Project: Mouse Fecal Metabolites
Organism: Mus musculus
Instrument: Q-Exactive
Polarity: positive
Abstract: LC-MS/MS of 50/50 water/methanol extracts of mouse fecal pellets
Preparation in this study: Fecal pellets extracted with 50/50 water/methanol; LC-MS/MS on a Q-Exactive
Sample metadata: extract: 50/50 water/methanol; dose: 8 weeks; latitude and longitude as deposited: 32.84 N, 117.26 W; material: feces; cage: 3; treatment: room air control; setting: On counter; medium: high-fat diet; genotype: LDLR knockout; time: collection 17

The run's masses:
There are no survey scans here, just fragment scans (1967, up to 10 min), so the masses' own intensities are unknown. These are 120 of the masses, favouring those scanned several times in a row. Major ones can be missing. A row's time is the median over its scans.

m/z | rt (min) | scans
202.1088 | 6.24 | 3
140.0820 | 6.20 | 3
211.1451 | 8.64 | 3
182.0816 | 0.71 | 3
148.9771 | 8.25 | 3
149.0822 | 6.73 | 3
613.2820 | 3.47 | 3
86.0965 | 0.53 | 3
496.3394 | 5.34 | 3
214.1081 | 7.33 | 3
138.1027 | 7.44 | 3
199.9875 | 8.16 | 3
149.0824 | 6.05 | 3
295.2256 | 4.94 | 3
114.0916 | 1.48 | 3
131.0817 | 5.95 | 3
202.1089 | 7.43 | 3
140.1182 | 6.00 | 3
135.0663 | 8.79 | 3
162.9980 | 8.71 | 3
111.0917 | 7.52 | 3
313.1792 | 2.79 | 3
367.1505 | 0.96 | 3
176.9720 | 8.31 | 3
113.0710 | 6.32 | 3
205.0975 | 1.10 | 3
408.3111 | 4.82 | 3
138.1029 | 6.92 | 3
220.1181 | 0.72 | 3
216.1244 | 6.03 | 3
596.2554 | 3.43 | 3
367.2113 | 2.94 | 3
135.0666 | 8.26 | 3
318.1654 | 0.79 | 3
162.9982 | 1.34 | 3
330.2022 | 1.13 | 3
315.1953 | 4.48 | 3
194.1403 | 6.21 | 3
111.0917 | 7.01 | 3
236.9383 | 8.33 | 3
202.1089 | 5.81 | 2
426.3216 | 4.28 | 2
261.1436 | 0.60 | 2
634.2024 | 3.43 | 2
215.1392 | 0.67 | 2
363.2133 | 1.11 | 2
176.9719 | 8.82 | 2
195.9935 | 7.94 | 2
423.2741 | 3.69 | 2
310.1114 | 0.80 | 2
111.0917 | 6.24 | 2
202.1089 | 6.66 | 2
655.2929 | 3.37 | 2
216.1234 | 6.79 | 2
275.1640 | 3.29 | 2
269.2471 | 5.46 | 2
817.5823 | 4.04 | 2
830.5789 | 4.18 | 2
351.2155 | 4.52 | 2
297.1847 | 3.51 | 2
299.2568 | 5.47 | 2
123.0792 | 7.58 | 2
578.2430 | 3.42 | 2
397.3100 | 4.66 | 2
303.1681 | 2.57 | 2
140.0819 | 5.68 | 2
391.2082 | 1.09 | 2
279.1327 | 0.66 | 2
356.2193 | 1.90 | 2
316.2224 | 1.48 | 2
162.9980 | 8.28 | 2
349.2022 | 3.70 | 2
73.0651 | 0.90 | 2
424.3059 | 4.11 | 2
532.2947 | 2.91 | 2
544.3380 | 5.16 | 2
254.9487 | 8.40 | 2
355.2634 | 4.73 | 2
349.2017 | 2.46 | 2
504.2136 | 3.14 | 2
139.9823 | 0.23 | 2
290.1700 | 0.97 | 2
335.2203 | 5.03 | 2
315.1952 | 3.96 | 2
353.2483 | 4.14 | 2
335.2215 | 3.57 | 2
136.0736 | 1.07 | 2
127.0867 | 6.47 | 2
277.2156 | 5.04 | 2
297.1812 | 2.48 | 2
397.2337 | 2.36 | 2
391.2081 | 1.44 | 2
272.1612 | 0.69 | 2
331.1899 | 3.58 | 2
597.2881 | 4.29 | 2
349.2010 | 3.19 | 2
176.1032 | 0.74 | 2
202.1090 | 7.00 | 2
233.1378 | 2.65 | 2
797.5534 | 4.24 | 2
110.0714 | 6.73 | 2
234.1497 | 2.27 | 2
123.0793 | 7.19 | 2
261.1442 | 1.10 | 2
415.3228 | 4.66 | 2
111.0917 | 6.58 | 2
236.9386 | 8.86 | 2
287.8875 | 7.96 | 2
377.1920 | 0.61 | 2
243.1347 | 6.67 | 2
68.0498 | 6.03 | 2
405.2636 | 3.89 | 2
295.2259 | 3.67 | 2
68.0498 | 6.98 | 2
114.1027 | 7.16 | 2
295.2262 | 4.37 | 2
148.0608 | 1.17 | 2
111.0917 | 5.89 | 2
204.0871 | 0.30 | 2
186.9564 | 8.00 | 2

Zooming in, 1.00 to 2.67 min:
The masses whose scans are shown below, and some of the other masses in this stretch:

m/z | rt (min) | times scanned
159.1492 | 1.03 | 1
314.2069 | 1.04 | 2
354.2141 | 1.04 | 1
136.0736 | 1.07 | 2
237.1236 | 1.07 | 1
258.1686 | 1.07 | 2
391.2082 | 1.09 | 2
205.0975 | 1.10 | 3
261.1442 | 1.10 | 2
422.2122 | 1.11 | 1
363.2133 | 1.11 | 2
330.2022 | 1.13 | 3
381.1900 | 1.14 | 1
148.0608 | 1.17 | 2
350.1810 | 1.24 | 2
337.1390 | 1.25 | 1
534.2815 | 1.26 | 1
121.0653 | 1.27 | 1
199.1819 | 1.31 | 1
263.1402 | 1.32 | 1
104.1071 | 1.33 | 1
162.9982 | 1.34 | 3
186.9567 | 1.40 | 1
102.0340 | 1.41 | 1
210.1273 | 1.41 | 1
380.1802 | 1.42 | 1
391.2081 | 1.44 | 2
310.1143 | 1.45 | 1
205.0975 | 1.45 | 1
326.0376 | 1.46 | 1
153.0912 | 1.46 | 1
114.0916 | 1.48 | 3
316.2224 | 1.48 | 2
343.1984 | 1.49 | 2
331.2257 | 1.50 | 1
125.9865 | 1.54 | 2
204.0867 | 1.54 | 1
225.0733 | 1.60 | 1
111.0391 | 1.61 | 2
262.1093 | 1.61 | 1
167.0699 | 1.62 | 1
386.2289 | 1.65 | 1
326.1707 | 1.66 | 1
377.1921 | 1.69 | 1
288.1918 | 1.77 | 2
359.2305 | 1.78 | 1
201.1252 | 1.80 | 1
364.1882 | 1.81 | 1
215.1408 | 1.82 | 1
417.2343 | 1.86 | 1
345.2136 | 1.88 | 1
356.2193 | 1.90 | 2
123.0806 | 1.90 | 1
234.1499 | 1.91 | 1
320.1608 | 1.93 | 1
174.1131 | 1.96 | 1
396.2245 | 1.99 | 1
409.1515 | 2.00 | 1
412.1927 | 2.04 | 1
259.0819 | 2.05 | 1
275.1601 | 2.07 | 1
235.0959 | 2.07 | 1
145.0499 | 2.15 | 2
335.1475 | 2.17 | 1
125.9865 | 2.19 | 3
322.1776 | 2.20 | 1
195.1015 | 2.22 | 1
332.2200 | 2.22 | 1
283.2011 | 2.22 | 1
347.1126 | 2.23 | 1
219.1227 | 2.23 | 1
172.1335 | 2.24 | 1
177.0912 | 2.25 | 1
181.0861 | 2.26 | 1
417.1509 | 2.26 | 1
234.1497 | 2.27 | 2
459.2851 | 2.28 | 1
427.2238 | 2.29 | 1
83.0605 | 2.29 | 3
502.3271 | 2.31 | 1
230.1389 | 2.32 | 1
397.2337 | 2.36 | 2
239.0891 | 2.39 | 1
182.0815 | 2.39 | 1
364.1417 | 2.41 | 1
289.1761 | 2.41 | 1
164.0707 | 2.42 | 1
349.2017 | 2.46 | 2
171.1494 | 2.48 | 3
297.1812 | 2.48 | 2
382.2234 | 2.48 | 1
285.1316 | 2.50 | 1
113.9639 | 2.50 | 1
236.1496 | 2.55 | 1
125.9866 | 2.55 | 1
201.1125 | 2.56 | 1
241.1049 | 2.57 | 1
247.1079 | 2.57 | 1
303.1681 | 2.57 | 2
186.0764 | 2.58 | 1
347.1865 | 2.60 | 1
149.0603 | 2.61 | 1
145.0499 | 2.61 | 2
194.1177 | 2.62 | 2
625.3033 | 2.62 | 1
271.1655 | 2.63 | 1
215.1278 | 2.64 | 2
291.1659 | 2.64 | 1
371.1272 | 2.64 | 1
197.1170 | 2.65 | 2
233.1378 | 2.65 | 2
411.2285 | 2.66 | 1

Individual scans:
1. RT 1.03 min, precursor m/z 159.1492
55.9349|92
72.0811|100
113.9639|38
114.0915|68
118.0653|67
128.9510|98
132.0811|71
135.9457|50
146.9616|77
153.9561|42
Reads as inorganic or metal-containing ion. Confidence 0.80.

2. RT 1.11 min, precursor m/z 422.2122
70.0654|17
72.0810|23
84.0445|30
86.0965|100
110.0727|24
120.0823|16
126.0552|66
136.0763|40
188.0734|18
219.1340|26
Ion formula C17H32N3O9+; adduct and structure open. Another ion of the same compound would help confirm this. Confidence 0.94.

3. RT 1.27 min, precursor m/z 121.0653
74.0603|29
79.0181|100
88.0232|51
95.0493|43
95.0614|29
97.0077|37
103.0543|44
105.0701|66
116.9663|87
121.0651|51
Mass differences fit H2O to 103.0543, C3H6 to 79.0181. Fragments with one fitting formula: 105.0701 C8H9+, 103.0543 C8H7+, 79.0181 C5H3O+.

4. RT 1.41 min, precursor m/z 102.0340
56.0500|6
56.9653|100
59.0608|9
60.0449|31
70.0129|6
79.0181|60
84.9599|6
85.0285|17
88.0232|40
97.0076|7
No annotation.

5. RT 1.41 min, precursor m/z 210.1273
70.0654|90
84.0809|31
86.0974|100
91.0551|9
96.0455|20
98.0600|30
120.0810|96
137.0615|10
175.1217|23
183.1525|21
Fragments with one fitting formula: 120.0810 C8H10N+, 91.0551 C7H7+, 86.0974 C5H12N+, 84.0809 C5H10N+, 70.0654 C4H8N+. Commonly read as 120.0810 (phenylalanine immonium), 86.0974 (leucine or isoleucine immonium), 84.0809 (lysine or pipecolate immonium), though other structures fit. Ranked ion formulas (unconfirmed): C15H16N+, score 0.89. Top candidate: [M+H]+ of C15H15N.

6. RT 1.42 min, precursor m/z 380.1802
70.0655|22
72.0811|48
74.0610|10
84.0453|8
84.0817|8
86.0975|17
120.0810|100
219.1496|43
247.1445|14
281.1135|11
Likely Val-Phe-Asp, CC(C)C(N)C(=O)NC(Cc1ccccc1)C(=O)NC(CC(=O)O)C(=O)O or a close isomer (C18H25N3O6, [M+H]+). Confidence 0.71. Likely class: Polypeptides.

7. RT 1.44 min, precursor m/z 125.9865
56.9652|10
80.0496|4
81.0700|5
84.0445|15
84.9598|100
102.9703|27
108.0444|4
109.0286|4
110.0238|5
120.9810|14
Reads as calcium adduct ion (CaC3H4NO2+). Confidence 0.65.

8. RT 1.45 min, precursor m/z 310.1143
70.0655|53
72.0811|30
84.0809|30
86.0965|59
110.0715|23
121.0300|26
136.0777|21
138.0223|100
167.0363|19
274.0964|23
Ion formula C11H20NO9+; adduct and structure open. A better scan would help confirm this.

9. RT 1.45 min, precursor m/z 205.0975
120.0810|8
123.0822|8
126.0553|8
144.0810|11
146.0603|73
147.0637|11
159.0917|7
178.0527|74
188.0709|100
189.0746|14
Mass differences fit NH3 to 188.0709. [M+H]+ of C11H12N2O2, probably Tryptophan, NC(Cc1c[nH]c2ccccc12)C(=O)O. Confidence 0.87.
Structure candidates for C11H12N2O2 [M+H]+, most likely first: Tryptophan, NC(Cc1c[nH]c2ccccc12)C(=O)O, p=0.87; not listed, p=0.13

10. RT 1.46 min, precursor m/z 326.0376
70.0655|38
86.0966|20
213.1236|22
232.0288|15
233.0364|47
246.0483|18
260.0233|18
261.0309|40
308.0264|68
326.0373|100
Mass differences fit H2O to 308.0264. [M+H]+ of C11H11N5O3S2, probably Urothion, CSc1c(C(O)CO)sc2nc3nc(N)[nH]c(=O)c3nc12. Confidence 0.76.
Structure candidates for C11H11N5O3S2 [M+H]+, most likely first: Urothion, CSc1c(C(O)CO)sc2nc3nc(N)[nH]c(=O)c3nc12, p=0.76; not listed, p=0.24

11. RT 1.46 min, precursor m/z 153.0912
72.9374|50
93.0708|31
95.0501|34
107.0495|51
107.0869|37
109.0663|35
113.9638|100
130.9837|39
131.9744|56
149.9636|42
Mass differences fit CH2O2 to 107.0869, C2H6O to 107.0495, C2H4O2 to 93.0708. Fragments with one fitting formula: 95.0501 C6H7O+, 93.0708 C7H9+.

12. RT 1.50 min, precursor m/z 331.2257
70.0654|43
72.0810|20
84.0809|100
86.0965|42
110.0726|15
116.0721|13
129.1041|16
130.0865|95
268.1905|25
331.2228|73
C16H31N2O5+; most likely C16H30N2O5 as [M+H]+. No structure assigned. Confidence 0.96. Likely class: Carboxylic acids and derivatives.

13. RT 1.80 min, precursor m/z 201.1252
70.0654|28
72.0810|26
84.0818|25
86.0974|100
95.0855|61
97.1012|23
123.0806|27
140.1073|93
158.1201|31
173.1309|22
Ion formula C9H17N2O3+; adduct and structure open. Confidence 0.99.

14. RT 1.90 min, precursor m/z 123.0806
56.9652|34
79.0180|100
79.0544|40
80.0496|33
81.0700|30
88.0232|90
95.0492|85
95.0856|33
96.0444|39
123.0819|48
C8H11O+; most likely C8H10O as [M+H]+. No structure assigned. Confidence 0.91.

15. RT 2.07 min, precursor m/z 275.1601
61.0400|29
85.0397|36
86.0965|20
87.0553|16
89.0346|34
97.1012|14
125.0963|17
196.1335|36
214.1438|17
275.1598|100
C12H23N2O5+; most likely C12H22N2O5 as [M+H]+. No structure assigned. Confidence 0.73.

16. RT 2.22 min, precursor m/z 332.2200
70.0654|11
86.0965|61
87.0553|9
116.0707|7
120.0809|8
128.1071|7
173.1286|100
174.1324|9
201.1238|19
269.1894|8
[M+H]+ of C15H29N3O5; a weak lead is Ser-Ile-Leu, CCC(C)C(NC(=O)C(N)CO)C(=O)NC(CC(C)C)C(=O)O or something close to it. Confidence 0.51. Likely class: Carboxylic acids and derivatives.

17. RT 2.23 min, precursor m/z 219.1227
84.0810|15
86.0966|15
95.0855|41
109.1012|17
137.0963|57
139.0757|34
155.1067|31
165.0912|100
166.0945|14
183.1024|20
Mass differences fit 2 H2O to 183.1024, 3 H2O to 165.0912, CH2O2 + H2O to 155.1067. Fragments with one fitting formula: 109.1012 C8H13+, 95.0855 C7H11+, 86.0966 C5H12N+, 84.0810 C5H10N+. Commonly read as 86.0966 (leucine or isoleucine immonium), though other structures fit.

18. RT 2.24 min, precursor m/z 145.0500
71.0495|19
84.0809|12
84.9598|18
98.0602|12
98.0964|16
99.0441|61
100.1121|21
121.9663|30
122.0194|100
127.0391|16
Mass differences fit H2O to 127.0391, CH2O2 to 99.0441, C2H2O3 to 71.0495.

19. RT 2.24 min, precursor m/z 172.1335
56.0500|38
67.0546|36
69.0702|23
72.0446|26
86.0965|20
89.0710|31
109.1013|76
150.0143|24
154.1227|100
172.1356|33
Ion formula C9H18NO2+; adduct and structure open. Confidence 1.00.

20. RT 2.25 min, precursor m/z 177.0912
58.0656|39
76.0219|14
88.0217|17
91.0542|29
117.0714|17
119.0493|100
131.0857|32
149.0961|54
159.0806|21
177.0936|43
Ion formula C11H13O2+; adduct and structure open. Confidence 1.00.

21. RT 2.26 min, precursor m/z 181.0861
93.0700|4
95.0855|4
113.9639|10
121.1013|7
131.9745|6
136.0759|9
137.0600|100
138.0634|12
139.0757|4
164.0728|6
C10H13O3+; most likely C10H12O3 as [M+H]+. No structure assigned. Confidence 0.92.

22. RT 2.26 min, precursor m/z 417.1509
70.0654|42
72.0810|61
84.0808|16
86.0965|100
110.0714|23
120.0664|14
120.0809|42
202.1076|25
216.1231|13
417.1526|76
Fragments with one fitting formula: 120.0809 C8H10N+, 86.0965 C5H12N+, 84.0808 C5H10N+, 72.0810 C4H10N+, 70.0654 C4H8N+. Commonly read as 120.0809 (phenylalanine immonium), 86.0965 (leucine or isoleucine immonium), 84.0808 (lysine or pipecolate immonium), though other structures fit. Ranked ion formulas (unconfirmed): C17H25N2O10+, score 0.15.

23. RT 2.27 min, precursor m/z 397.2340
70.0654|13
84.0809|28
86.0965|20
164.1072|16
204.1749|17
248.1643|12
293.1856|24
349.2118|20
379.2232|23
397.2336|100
Mass differences fit H2O to 379.2232. Tentative composition C18H34N2NaO6+. Another ion of the same compound would help confirm this. Confidence 0.65.

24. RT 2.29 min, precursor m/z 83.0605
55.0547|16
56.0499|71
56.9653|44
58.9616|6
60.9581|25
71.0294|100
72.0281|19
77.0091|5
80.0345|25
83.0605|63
Mass differences fit HCN to 56.0499. Ion formula C4H7N2+; adduct and structure open. A better scan would help confirm this. Much of the strong signal is not assigned to this ion.

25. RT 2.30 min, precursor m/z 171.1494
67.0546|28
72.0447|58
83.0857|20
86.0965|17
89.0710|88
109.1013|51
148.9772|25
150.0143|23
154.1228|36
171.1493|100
Mass differences fit NH3 to 154.1228. C9H19N2O+; most likely C9H18N2O as [M+H]+. No structure assigned. Confidence 0.87.
Structure candidates for C9H18N2O [M+H]+, most likely first: 3-Cyclohexyl-1,1-dimethylurea, CN(C)C(=O)NC1CCCCC1, p=0.10; not listed, p=0.90

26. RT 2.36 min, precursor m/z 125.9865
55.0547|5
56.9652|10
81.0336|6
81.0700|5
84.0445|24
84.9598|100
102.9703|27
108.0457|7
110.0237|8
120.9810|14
Reads as calcium adduct ion (CaC3H4NO2+). Confidence 0.65.

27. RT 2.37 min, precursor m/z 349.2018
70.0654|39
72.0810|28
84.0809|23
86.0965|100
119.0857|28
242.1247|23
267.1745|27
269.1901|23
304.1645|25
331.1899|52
Mass differences fit H2O to 331.1899. Fragments with one fitting formula: 119.0857 C9H11+, 86.0965 C5H12N+, 84.0809 C5H10N+, 72.0810 C4H10N+, 70.0654 C4H8N+. Commonly read as 86.0965 (leucine or isoleucine immonium), 84.0809 (lysine or pipecolate immonium), 70.0654 (proline immonium), though other structures fit. Ranked ion formulas (unconfirmed): C21H25N4O+, score 0.43.

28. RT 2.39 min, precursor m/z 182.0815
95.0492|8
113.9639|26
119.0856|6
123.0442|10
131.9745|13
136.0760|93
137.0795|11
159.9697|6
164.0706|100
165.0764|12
Mass differences fit H2O to 164.0706, CH2O2 to 136.0760. C9H12NO3+; most likely C9H11NO3 as [M+H]+. No structure assigned. Confidence 0.90.

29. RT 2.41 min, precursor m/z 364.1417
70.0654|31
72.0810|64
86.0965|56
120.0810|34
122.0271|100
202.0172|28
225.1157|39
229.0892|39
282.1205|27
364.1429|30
Reads as calcium adduct ion (CaC17H26NO5+). Confidence 0.50.

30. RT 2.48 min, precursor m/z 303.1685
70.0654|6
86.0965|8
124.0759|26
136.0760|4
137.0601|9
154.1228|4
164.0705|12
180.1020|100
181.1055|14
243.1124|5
Tentative composition C17H23N2O3+. Confidence 0.53.

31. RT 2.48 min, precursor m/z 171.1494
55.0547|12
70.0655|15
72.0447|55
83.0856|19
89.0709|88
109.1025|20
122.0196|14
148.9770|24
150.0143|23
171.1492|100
[M+H]+ of C9H18N2O; best candidate, uncertain: 3-Cyclohexyl-1,1-dimethylurea, CN(C)C(=O)NC1CCCCC1. Confidence 0.61.
Structure candidates for C9H18N2O [M+H]+, most likely first: 3-Cyclohexyl-1,1-dimethylurea, CN(C)C(=O)NC1CCCCC1, p=0.61; not listed, p=0.39

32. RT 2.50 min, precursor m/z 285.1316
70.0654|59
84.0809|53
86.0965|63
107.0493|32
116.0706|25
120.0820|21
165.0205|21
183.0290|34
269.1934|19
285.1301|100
Fragments with one fitting formula: 120.0820 C8H10N+, 116.0706 C5H10NO2+, 86.0965 C5H12N+, 84.0809 C5H10N+, 70.0654 C4H8N+. Commonly read as 120.0820 (phenylalanine immonium), 86.0965 (leucine or isoleucine immonium), 84.0809 (lysine or pipecolate immonium), though other structures fit.

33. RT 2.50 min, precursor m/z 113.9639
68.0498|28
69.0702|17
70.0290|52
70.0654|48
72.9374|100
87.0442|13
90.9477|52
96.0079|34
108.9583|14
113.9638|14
Reads as iron adduct ion (FeC2H4NO+). Confidence 0.97.

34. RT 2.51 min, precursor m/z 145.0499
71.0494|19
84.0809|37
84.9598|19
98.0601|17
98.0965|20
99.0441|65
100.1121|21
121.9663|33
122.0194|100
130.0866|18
Mass differences fit CH2O2 to 99.0441, C2H2O3 to 71.0494.

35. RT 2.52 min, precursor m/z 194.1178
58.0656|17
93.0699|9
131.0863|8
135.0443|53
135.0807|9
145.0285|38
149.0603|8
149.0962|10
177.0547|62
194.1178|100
Mass differences fit CH3NO to 149.0962, C2H7N to 149.0603, C3H9N to 135.0443. Tentative composition C11H16NO2+. Confidence 0.79.
Structure candidates for C11H16NO2 [M]+, most likely first: (4-carboxyphenyl)methyl-trimethylazanium, C[N+](C)(C)Cc1ccc(C(=O)O)cc1, p=0.16; not listed, p=0.84

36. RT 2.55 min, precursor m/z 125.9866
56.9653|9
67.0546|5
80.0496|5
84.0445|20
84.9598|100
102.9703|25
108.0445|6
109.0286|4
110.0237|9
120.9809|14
Reads as calcium adduct ion (CaC3H4NO2+). Confidence 0.65.

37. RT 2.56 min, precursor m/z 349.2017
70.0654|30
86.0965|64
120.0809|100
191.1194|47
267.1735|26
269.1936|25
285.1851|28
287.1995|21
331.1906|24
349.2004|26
Mass differences fit H2O to 331.1906, CH2O2 + H2O to 285.1851. Fragments with one fitting formula: 120.0809 C8H10N+, 86.0965 C5H12N+, 70.0654 C4H8N+. Commonly read as 120.0809 (phenylalanine immonium), 86.0965 (leucine or isoleucine immonium), 70.0654 (proline immonium), though other structures fit.

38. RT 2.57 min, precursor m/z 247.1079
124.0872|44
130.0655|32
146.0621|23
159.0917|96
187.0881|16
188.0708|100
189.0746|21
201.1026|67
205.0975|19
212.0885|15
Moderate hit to N-Acetyltryptophan, c12ccccc1c(CC(NC(C)=O)C(=O)O)c[nH]2; C13H14N2O3 as [M+H]+. The formula is firmer than the structure.

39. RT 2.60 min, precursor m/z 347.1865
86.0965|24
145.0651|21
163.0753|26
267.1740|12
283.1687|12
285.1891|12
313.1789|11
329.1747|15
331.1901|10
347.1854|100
Mass differences fit H2O to 329.1747. Fragments with one fitting formula: 86.0965 C5H12N+. Commonly read as 86.0965 (leucine or isoleucine immonium), though other structures fit.

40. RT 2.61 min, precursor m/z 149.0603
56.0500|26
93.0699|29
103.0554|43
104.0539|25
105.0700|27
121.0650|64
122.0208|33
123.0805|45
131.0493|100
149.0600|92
Ion formula C9H9O2+; adduct and structure open. Confidence 0.99.

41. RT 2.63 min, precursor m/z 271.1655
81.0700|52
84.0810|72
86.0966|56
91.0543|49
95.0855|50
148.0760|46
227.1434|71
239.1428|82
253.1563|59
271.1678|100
Mass differences fit H2O to 253.1563. Fragments with one fitting formula: 95.0855 C7H11+, 91.0543 C7H7+, 86.0966 C5H12N+, 84.0810 C5H10N+, 81.0700 C6H9+. Commonly read as 91.0543 (benzyl or tropylium), 86.0966 (leucine or isoleucine immonium), 84.0810 (lysine or pipecolate immonium), though other structures fit.

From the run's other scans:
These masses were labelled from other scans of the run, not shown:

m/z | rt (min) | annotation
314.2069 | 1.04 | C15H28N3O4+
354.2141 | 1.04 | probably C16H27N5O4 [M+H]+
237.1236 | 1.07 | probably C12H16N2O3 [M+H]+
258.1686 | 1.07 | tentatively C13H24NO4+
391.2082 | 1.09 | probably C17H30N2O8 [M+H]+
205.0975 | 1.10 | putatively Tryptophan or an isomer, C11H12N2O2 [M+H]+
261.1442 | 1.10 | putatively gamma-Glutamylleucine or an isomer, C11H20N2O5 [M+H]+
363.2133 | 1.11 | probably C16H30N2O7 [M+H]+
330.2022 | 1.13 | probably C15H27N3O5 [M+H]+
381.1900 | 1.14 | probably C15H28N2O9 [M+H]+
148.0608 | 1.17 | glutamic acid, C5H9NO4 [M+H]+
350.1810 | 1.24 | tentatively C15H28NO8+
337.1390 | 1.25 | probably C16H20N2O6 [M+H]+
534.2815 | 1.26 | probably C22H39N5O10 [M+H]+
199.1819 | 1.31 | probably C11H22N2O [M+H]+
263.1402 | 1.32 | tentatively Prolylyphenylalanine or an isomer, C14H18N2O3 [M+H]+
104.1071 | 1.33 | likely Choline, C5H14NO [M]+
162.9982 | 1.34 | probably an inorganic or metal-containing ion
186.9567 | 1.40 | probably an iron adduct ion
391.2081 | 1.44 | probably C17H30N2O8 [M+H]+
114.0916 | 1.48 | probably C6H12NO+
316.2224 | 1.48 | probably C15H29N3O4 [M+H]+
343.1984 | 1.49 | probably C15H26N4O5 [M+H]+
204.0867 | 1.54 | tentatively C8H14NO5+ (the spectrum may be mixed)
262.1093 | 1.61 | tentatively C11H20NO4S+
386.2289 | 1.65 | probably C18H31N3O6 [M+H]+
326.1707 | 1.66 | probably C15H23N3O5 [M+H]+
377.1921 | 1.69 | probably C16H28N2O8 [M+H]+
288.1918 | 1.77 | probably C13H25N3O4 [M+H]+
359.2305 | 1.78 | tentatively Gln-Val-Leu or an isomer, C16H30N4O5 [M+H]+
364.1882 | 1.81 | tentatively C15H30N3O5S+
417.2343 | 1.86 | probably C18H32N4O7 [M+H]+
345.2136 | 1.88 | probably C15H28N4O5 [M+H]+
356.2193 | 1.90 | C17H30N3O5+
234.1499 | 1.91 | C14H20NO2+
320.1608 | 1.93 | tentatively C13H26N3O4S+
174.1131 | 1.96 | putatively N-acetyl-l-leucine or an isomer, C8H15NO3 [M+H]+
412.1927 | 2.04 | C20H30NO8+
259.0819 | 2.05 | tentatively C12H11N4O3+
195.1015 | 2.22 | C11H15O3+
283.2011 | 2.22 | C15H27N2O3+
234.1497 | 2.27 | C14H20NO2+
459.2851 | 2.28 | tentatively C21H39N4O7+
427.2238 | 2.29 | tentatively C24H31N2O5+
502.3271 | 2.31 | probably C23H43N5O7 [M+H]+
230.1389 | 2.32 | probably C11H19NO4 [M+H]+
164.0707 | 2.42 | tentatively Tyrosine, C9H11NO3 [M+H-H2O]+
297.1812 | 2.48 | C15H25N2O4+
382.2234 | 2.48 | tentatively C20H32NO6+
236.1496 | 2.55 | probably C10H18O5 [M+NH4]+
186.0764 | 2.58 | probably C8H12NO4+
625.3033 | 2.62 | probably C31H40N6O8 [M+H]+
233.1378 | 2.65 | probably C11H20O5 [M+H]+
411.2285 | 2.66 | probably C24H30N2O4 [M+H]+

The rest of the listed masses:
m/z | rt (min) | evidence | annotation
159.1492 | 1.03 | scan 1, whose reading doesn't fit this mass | no label
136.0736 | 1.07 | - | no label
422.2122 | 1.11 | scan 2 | probably C17H32N3O9+
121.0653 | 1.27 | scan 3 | no label
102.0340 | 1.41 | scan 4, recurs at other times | no label (perhaps background, or a peak's tail)
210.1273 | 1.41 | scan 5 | no label
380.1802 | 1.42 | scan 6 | likely Val-Phe-Asp or an isomer, C18H25N3O6 [M+H]+
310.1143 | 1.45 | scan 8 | probably C11H20NO9+
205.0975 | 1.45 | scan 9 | likely Tryptophan, C11H12N2O2 [M+H]+
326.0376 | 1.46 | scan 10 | likely Urothion, C11H11N5O3S2 [M+H]+
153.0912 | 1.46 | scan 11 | no label
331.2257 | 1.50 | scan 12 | probably C16H30N2O5 [M+H]+
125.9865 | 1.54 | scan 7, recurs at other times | probably a calcium adduct ion (perhaps background, or a peak's tail)
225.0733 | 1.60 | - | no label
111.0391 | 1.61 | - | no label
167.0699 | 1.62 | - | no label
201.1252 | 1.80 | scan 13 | C9H17N2O3+
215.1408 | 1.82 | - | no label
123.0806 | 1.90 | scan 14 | probably C8H10O [M+H]+
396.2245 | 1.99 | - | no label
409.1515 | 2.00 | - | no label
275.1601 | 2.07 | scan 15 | probably C12H22N2O5 [M+H]+
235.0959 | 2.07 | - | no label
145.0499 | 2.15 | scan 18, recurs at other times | no label (perhaps background, or a peak's tail)
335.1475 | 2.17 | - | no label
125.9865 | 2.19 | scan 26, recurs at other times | probably a calcium adduct ion (perhaps background, or a peak's tail)
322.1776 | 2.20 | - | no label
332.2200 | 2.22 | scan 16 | tentatively Ser-Ile-Leu or an isomer, C15H29N3O5 [M+H]+
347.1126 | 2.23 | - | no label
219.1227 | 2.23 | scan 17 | no label
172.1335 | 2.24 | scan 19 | C9H18NO2+
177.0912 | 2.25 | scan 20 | C11H13O2+
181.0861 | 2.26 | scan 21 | probably C10H12O3 [M+H]+
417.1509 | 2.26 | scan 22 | no label
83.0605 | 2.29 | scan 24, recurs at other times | probably C4H7N2+ (the spectrum may be mixed) (perhaps background, or a peak's tail)
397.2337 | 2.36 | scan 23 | tentatively C18H34N2NaO6+
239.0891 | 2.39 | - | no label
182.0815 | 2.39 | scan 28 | probably C9H11NO3 [M+H]+
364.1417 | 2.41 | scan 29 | probably a calcium adduct ion
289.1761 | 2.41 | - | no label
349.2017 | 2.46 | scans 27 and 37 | no label
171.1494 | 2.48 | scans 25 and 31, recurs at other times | tentatively 3-Cyclohexyl-1,1-dimethylurea, C9H18N2O [M+H]+ (perhaps background, or a peak's tail)
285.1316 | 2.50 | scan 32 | no label
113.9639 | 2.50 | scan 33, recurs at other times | probably an iron adduct ion (perhaps background, or a peak's tail)
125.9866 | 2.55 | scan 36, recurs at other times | probably a calcium adduct ion (perhaps background, or a peak's tail)
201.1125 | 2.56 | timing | probably [M+H-H2O]+ of the molecule that gives 236.1496 (C10H18O5)
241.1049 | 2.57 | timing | probably [M+Na]+ of the molecule that gives 236.1496 (C10H18O5)
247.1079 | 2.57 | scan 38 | tentatively N-Acetyltryptophan or an isomer, C13H14N2O3 [M+H]+
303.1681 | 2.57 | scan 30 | tentatively C17H23N2O3+
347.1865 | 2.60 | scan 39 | no label
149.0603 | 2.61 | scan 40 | C9H9O2+
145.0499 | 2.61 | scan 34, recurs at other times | no label (perhaps background, or a peak's tail)
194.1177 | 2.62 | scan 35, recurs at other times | tentatively C11H16NO2+ (perhaps background, or a peak's tail)
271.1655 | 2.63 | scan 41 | no label
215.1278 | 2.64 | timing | probably [M+H-H2O]+ of the molecule that gives 233.1378 (C11H20O5)
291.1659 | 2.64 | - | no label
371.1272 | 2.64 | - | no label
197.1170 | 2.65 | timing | probably [M+H-2H2O]+ of the molecule that gives 233.1378 (C11H20O5)

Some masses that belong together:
- At 2.55 min, 3 masses probably come from one molecule, C10H18O5: 236.1496 [M+NH4]+, 241.1049 [M+Na]+ and 201.1125 [M+H-H2O]+.
- At 2.65 min, 3 masses probably come from one molecule, C11H20O5: 233.1378 [M+H]+, 215.1278 [M+H-H2O]+ and 197.1170 [M+H-2H2O]+.